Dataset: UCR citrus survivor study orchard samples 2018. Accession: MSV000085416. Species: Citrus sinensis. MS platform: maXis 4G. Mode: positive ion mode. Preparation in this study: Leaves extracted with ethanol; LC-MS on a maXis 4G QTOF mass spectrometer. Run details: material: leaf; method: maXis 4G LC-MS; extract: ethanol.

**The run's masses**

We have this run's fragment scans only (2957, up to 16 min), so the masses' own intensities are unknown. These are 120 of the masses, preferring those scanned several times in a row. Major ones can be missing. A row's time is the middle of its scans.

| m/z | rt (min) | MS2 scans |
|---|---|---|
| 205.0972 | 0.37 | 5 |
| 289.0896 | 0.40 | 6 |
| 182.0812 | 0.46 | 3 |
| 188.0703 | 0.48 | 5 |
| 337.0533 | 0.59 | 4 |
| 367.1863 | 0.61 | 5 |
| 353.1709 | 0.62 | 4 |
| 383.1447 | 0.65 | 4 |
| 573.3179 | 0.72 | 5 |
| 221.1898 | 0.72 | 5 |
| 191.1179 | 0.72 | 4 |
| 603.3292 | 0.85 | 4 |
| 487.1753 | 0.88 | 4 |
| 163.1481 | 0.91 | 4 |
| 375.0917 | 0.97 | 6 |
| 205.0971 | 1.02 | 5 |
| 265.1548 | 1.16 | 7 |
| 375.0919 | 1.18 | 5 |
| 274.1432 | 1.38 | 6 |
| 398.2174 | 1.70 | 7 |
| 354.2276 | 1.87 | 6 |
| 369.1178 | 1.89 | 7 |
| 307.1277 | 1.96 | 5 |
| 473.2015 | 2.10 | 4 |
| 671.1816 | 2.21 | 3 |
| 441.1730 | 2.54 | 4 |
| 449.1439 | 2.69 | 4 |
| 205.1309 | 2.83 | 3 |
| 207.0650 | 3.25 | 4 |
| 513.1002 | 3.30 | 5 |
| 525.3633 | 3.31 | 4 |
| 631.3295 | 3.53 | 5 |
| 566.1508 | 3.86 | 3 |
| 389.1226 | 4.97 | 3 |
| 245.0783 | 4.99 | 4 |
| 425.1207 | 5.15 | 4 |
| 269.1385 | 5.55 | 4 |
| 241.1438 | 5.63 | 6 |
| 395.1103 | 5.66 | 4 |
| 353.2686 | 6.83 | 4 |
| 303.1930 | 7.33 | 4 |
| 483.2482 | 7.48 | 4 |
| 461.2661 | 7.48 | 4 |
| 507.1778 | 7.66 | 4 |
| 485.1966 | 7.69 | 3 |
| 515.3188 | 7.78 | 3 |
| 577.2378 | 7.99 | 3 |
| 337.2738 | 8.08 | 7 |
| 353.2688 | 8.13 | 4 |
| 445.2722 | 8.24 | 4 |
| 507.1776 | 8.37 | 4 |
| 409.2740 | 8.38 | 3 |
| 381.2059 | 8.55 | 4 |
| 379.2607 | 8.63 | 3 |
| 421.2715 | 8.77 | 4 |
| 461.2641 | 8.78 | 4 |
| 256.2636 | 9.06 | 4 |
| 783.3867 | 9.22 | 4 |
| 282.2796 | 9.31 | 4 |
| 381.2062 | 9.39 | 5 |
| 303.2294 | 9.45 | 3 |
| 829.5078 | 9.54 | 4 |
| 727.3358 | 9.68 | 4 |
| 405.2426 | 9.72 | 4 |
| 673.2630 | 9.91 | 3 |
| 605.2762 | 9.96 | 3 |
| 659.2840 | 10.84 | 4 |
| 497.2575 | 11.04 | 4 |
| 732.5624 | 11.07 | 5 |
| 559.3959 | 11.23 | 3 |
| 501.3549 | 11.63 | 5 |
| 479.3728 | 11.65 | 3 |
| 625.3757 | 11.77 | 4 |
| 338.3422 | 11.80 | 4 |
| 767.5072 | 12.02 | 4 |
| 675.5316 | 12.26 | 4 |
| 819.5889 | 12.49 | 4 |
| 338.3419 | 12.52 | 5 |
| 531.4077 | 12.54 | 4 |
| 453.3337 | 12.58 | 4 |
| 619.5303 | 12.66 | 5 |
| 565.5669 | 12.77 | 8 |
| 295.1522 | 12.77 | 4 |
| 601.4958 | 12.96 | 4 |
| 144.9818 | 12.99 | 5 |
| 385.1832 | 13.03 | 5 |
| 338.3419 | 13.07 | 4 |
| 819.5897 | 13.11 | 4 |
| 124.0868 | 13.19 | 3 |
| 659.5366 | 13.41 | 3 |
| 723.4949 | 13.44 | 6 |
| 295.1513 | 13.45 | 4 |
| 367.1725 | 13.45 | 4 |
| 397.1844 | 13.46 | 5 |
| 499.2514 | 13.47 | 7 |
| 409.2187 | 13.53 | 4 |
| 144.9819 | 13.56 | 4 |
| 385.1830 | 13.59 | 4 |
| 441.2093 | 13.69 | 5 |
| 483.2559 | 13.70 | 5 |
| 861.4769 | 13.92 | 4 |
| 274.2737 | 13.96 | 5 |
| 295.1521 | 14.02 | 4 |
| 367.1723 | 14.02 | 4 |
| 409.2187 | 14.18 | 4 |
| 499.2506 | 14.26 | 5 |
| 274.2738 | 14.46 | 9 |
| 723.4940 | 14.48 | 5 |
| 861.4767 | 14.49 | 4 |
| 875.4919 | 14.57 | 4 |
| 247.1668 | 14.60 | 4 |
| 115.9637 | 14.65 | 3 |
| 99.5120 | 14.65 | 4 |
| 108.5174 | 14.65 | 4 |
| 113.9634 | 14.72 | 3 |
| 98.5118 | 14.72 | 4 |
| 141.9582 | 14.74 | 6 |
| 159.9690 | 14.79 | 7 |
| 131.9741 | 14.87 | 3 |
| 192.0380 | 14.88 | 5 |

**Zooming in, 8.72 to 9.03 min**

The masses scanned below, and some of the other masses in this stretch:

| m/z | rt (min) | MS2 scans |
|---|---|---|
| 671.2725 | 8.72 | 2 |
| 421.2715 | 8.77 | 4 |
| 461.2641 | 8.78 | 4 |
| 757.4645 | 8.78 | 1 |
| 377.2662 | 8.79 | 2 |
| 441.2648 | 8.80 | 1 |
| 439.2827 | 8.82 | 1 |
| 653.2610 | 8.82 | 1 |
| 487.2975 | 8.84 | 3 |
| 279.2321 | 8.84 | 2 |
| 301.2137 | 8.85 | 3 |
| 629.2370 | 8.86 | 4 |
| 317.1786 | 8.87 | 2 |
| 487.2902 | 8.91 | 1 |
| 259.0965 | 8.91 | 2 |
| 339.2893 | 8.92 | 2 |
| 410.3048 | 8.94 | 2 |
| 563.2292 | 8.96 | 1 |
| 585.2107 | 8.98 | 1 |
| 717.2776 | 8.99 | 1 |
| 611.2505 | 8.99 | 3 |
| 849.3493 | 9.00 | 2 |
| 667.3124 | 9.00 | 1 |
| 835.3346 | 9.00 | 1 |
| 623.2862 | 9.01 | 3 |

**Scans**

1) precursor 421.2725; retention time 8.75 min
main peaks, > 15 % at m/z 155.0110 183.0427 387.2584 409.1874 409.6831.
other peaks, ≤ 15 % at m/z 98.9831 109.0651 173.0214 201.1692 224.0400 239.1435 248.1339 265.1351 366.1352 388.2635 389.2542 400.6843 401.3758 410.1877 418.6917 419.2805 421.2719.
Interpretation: Best ion formula, uncertain: C21H42O6P+. A better scan would help confirm this.

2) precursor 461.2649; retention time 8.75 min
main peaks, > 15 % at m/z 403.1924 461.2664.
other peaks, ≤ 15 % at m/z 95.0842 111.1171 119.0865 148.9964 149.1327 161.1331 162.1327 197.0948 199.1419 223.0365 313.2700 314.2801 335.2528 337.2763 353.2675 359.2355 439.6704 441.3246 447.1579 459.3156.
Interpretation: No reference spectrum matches. No confident formula. By mass alone: 149.1327 C11H17+, 111.1171 C8H15+.

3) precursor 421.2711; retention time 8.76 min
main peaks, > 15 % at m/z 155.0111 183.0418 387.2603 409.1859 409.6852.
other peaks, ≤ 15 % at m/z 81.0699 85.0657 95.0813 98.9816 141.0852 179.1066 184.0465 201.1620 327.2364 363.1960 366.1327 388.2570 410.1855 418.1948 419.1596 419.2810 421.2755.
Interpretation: Best ion formula, uncertain: C21H42O6P+. A better scan would help confirm this.

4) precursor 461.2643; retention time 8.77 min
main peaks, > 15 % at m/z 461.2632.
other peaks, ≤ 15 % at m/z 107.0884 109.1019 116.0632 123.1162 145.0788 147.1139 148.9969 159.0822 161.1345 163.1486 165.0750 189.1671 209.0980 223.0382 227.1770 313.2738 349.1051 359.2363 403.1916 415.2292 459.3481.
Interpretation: Best ion formula, uncertain: C21H43NaO7P+. A better scan would help confirm this.

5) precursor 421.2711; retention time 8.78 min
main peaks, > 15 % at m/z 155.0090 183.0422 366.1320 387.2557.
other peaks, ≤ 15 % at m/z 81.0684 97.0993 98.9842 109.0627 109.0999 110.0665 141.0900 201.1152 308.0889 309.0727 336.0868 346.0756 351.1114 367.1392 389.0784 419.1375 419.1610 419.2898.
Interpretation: Best ion formula, uncertain: C21H42O6P+. A better scan would help confirm this.

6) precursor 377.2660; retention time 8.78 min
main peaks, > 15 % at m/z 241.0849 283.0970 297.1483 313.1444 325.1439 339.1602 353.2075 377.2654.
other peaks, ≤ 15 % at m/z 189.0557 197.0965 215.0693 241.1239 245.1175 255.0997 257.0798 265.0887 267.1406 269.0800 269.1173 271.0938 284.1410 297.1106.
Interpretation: Composition C21H38NaO4+; not identified further. Another ion of the same compound would help confirm this. Some main peaks are unassigned, so the spectrum may be mixed.

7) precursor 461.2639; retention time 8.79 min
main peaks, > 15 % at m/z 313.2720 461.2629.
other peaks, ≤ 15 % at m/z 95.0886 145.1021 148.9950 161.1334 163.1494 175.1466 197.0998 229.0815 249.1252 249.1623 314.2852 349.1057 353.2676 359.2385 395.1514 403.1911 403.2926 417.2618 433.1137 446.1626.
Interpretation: Best ion formula, uncertain: C21H43NaO7P+. A better scan would help confirm this.

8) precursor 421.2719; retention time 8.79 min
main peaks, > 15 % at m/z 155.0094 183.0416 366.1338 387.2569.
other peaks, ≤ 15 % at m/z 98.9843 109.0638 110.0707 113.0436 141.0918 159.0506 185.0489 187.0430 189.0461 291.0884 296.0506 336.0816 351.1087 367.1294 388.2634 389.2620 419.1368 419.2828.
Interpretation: Best ion formula, uncertain: C21H42O6P+. A better scan would help confirm this.
Chance of each structure for C21H41O6P [M+H]+: CCCCCCCCCCCCCCCC(=O)OC=CCOP(=O)(O)OCC (0.15) | CCCCCCCC=CCCCCCCCCC1OCC(COP(=O)(O)O)O1 (0.09) | CPA(18:0/0:0), CCCCCCCCCCCCCCCCCC(=O)OCC1COP(=O)(O)O1 (0.08) | CCCCCCCCC=CCCCCCCCC1OCC(COP(=O)(O)O)O1 (0.05) | something else (0.63)
Annotated peaks: 183.0416: C5H12O5P+ | 155.0094: C3H8O5P+ | 109.0638: C7H9O+ | 98.9843: H4O4P+

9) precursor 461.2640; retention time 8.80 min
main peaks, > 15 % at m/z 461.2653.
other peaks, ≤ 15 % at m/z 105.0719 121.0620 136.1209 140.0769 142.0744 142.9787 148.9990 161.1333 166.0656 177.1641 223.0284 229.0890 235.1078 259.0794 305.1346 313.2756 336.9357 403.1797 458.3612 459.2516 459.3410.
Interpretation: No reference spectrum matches. No confident formula.

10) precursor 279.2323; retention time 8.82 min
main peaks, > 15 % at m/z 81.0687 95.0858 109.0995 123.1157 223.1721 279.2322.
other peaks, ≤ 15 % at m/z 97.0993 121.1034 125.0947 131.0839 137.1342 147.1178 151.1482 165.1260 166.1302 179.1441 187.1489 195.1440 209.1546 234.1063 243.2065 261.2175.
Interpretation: Composition C18H31O2+; not identified further. A better scan would help confirm this.

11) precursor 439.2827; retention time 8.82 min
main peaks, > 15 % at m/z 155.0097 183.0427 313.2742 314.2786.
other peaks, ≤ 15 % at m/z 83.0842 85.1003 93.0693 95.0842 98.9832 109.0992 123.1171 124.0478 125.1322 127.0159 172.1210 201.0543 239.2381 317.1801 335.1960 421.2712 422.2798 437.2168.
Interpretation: [M+H]+ of C21H43O7P; a weak lead is CCCCCCCCCCCCCCCC(=O)OCC(O)COP(=O)(O)OCC or something close to it. Class: Glycerophospholipids.
Annotated peaks: 421.2712: C21H42O6P+ (loss of H2O) | 313.2742: C19H37O3+ | 155.0097: C3H8O5P+ | 127.0159: C2H8O4P+ | 98.9832: H4O4P+ | 95.0842: C7H11+

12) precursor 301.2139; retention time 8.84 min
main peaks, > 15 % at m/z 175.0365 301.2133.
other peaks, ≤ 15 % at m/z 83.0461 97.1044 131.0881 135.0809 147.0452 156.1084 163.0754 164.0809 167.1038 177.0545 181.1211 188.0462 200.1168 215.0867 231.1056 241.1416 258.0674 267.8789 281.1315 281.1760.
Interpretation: Composition C18H30NaO2+; not identified further. Another ion of the same compound would help confirm this.

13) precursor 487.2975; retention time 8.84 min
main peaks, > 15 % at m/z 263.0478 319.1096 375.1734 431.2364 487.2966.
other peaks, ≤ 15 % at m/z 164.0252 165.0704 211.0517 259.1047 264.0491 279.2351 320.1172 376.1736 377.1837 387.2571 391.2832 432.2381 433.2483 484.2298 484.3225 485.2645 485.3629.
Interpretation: Composition C29H44O4P+; not identified further. A better scan would help confirm this.

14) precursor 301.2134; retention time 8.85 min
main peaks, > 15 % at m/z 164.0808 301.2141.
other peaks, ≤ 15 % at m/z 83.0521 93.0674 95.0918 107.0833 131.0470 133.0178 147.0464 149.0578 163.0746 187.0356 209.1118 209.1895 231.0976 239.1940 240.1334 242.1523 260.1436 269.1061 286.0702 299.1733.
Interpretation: Composition C18H30NaO2+; not identified further. Another ion of the same compound would help confirm this.

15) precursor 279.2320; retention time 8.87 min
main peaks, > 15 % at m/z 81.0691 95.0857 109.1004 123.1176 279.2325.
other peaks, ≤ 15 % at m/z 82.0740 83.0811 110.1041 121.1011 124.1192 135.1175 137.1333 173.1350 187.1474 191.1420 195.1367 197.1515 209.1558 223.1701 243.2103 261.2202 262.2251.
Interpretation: Ion C18H31O2+, likely [M+H]+ of C18H30O2; structure open. A better scan would help confirm this.
Annotated peaks: 279.2325: C18H31O2+ precursor | 261.2202: C18H29O+ (loss of H2O) | 243.2103: C18H27+ (loss of 2 H2O) | 195.1367: C12H19O2+ (loss of C6H12) | 191.1420: C13H19O+ (loss of C5H12O) | 121.1011: C9H13+ | 109.1004: C8H13+ | 95.0857: C7H11+ | 81.0691: C6H9+

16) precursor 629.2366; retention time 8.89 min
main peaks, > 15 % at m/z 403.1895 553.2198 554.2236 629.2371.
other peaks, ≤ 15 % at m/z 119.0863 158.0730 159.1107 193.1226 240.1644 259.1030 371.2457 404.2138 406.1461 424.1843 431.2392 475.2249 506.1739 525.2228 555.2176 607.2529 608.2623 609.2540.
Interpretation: Best ion formula, uncertain: C35H34N4NaO6+.
Annotated peaks: 629.2371: C35H34N4NaO6+ precursor | 259.1030: C9H15N4O5+ | 193.1226: C12H17O2+

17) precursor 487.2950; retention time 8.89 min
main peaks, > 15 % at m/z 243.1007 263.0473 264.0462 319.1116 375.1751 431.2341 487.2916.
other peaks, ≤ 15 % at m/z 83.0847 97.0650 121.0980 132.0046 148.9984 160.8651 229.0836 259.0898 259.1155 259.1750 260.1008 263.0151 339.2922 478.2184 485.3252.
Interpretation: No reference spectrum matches. No confident formula. By mass alone: 97.0650 C6H9O+, 83.0847 C6H11+.

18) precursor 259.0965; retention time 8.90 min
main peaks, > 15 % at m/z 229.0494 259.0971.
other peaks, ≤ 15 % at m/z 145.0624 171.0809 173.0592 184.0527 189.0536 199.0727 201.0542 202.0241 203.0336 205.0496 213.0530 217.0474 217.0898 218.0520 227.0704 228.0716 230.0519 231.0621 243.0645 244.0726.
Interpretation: Composition C15H15O4+; not identified further. Class: Coumarins and derivatives.
Annotated peaks: 259.0971: C15H15O4+ precursor | 244.0726: C14H12O4+• | 243.0645: C14H11O4+ (loss of CH4) | 229.0494: C13H9O4+ (loss of C2H6) | 227.0704: C14H11O3+ (loss of CH4O) | 213.0530: C13H9O3+ (loss of C2H6O) | 205.0496: C11H9O4+ (loss of C4H6) | 203.0336: C11H7O4+ (loss of C4H8) | 201.0542: C12H9O3+ (loss of C3H6O) | 189.0536: C11H9O3+ (loss of C4H6O) | 173.0592: C11H9O2+ (loss of C4H6O2) | 171.0809: C12H11O+ (loss of C3H4O3)

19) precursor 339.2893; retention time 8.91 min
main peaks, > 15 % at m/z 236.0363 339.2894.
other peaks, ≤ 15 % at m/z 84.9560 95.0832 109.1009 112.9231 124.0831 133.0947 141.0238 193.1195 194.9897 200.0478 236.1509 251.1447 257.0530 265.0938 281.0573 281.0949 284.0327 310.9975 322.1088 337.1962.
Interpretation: Best ion formula, uncertain: C21H39O3+. A better scan would help confirm this. Some main peaks are unassigned, so the spectrum may be mixed.

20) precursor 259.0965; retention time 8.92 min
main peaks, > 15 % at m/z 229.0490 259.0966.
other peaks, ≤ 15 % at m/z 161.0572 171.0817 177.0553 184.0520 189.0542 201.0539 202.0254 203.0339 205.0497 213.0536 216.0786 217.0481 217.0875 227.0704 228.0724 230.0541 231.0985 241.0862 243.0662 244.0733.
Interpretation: Composition C15H15O4+; not identified further. Class: Coumarins and derivatives.
Annotated peaks: 259.0966: C15H15O4+ precursor | 244.0733: C14H12O4+• | 241.0862: C15H13O3+ (loss of H2O) | 229.0490: C13H9O4+ (loss of C2H6) | 227.0704: C14H11O3+ (loss of CH4O) | 217.0481: C12H9O4+ (loss of C3H6) | 213.0536: C13H9O3+ (loss of C2H6O) | 205.0497: C11H9O4+ (loss of C4H6) | 203.0339: C11H7O4+ (loss of C4H8) | 201.0539: C12H9O3+ (loss of C3H6O) | 189.0542: C11H9O3+ (loss of C4H6O)

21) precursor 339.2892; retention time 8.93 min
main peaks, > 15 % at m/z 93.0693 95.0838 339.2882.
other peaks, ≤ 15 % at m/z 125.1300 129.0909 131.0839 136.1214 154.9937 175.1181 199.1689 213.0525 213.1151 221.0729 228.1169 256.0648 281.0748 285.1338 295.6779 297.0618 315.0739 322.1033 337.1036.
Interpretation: Best ion formula, uncertain: C21H39O3+.

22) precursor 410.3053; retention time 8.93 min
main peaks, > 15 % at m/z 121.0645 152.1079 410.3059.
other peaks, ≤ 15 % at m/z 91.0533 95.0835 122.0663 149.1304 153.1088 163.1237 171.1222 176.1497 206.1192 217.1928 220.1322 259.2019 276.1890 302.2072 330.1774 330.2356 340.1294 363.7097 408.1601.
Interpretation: Best ion formula, uncertain: C27H40NO2+.
Annotated peaks: 410.3059: C27H40NO2+ precursor | 220.1322: C13H18NO2+ | 121.0645: C8H9O+ | 91.0533: C7H7+

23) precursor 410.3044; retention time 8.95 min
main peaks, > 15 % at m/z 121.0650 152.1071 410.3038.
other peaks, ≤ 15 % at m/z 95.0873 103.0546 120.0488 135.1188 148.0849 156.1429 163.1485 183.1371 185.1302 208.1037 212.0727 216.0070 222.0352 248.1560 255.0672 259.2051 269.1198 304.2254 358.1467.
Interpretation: Best ion formula, uncertain: C27H40NO2+.
Annotated peaks: 410.3038: C27H40NO2+ precursor | 304.2254: C19H30NO2+ | 259.2051: C18H27O+ | 248.1560: C19H20+• | 183.1371: C11H19O2+ | 163.1485: C12H19+ | 152.1071: C9H14NO+ | 121.0650: C8H9O+ | 103.0546: C8H7+

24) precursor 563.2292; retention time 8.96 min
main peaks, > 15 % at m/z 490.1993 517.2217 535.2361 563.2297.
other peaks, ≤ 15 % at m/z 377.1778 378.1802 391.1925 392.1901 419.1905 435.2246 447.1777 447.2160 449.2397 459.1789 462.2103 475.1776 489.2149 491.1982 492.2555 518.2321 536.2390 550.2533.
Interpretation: Best ion formula, uncertain: C33H31N4O5+. A better scan would help confirm this.
Annotated peaks: 563.2297: C33H31N4O5+ precursor | 518.2321: C32H30N4O3+• | 517.2217: C32H29N4O3+ (loss of CH2O2) | 490.1993: C32H28NO4+ (loss of CH3N3O) | 489.2149: C32H29N2O3+ (loss of CH2N2O2) | 475.1776: C31H25NO4+• | 459.1789: C29H23N4O2+ | 447.1777: C25H25N3O5+• | 391.1925: C28H25NO+• | 378.1802: C22H24N3O3+

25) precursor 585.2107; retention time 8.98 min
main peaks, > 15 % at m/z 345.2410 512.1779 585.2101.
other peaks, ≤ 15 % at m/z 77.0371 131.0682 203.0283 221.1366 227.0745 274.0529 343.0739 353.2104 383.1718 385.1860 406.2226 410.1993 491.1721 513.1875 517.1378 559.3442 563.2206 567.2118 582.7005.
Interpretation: Best ion formula, uncertain: C33H30N4NaO5+. Another ion of the same compound would help confirm this.

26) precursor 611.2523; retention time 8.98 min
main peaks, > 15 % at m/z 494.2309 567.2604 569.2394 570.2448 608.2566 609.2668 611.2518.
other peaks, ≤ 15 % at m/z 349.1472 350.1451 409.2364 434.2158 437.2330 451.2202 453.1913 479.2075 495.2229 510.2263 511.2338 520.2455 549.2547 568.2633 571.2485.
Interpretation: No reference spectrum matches. No confident formula. Neutral losses: C2H2O to 569.2394, CO2 to 567.2604, C5H8O4 to 479.2075.

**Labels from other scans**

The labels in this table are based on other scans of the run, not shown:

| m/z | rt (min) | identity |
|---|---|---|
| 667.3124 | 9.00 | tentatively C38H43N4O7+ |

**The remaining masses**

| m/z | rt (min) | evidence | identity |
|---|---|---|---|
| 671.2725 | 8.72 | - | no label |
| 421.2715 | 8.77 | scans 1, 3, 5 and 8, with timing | probably [M+H-H2O]+ of the molecule that gives 439.2827 (tentatively CCCCCCCCCCCCCCCC(=O)OCC(O)COP(=O)(O)OCC or an isomer) |
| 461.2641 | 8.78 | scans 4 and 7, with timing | probably [M+Na]+ of the molecule that gives 439.2827 (tentatively CCCCCCCCCCCCCCCC(=O)OCC(O)COP(=O)(O)OCC or an isomer) |
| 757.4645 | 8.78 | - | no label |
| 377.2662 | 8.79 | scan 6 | probably C21H38NaO4+ (the spectrum may be mixed) |
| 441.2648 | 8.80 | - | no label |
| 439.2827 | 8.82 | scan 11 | tentatively CCCCCCCCCCCCCCCC(=O)OCC(O)COP(=O)(O)OCC or an isomer, C21H43O7P [M+H]+ |
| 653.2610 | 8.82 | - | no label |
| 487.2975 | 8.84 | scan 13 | probably C29H44O4P+ |
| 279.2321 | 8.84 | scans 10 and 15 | probably C18H30O2 [M+H]+ |
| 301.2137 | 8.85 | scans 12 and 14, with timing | probably [M+Na]+ of the molecule that gives 279.2321 (C18H30O2) |
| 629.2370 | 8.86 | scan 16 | tentatively C35H34N4NaO6+ |
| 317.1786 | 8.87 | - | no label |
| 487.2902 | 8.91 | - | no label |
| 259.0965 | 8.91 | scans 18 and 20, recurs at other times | C15H15O4+ (perhaps background, or a peak's tail) |
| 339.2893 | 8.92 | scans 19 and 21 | tentatively C21H39O3+ (the spectrum may be mixed) |
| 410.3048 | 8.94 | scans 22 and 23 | tentatively C27H40NO2+ |
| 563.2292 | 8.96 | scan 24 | tentatively C33H31N4O5+ |
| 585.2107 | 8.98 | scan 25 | tentatively C33H30N4NaO5+ |
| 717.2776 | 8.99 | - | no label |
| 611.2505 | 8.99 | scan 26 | no label |
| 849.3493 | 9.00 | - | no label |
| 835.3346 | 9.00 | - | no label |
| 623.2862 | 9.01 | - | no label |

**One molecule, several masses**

- At 8.82 min, 3 masses probably come from one molecule, tentatively CCCCCCCCCCCCCCCC(=O)OCC(O)COP(=O)(O)OCC or an isomer (C21H43O7P): 439.2827 [M+H]+, 461.2641 [M+Na]+ and 421.2715 [M+H-H2O]+.
- At 8.84 min, 2 masses probably come from one molecule, C18H30O2: 279.2321 [M+H]+ and 301.2137 [M+Na]+.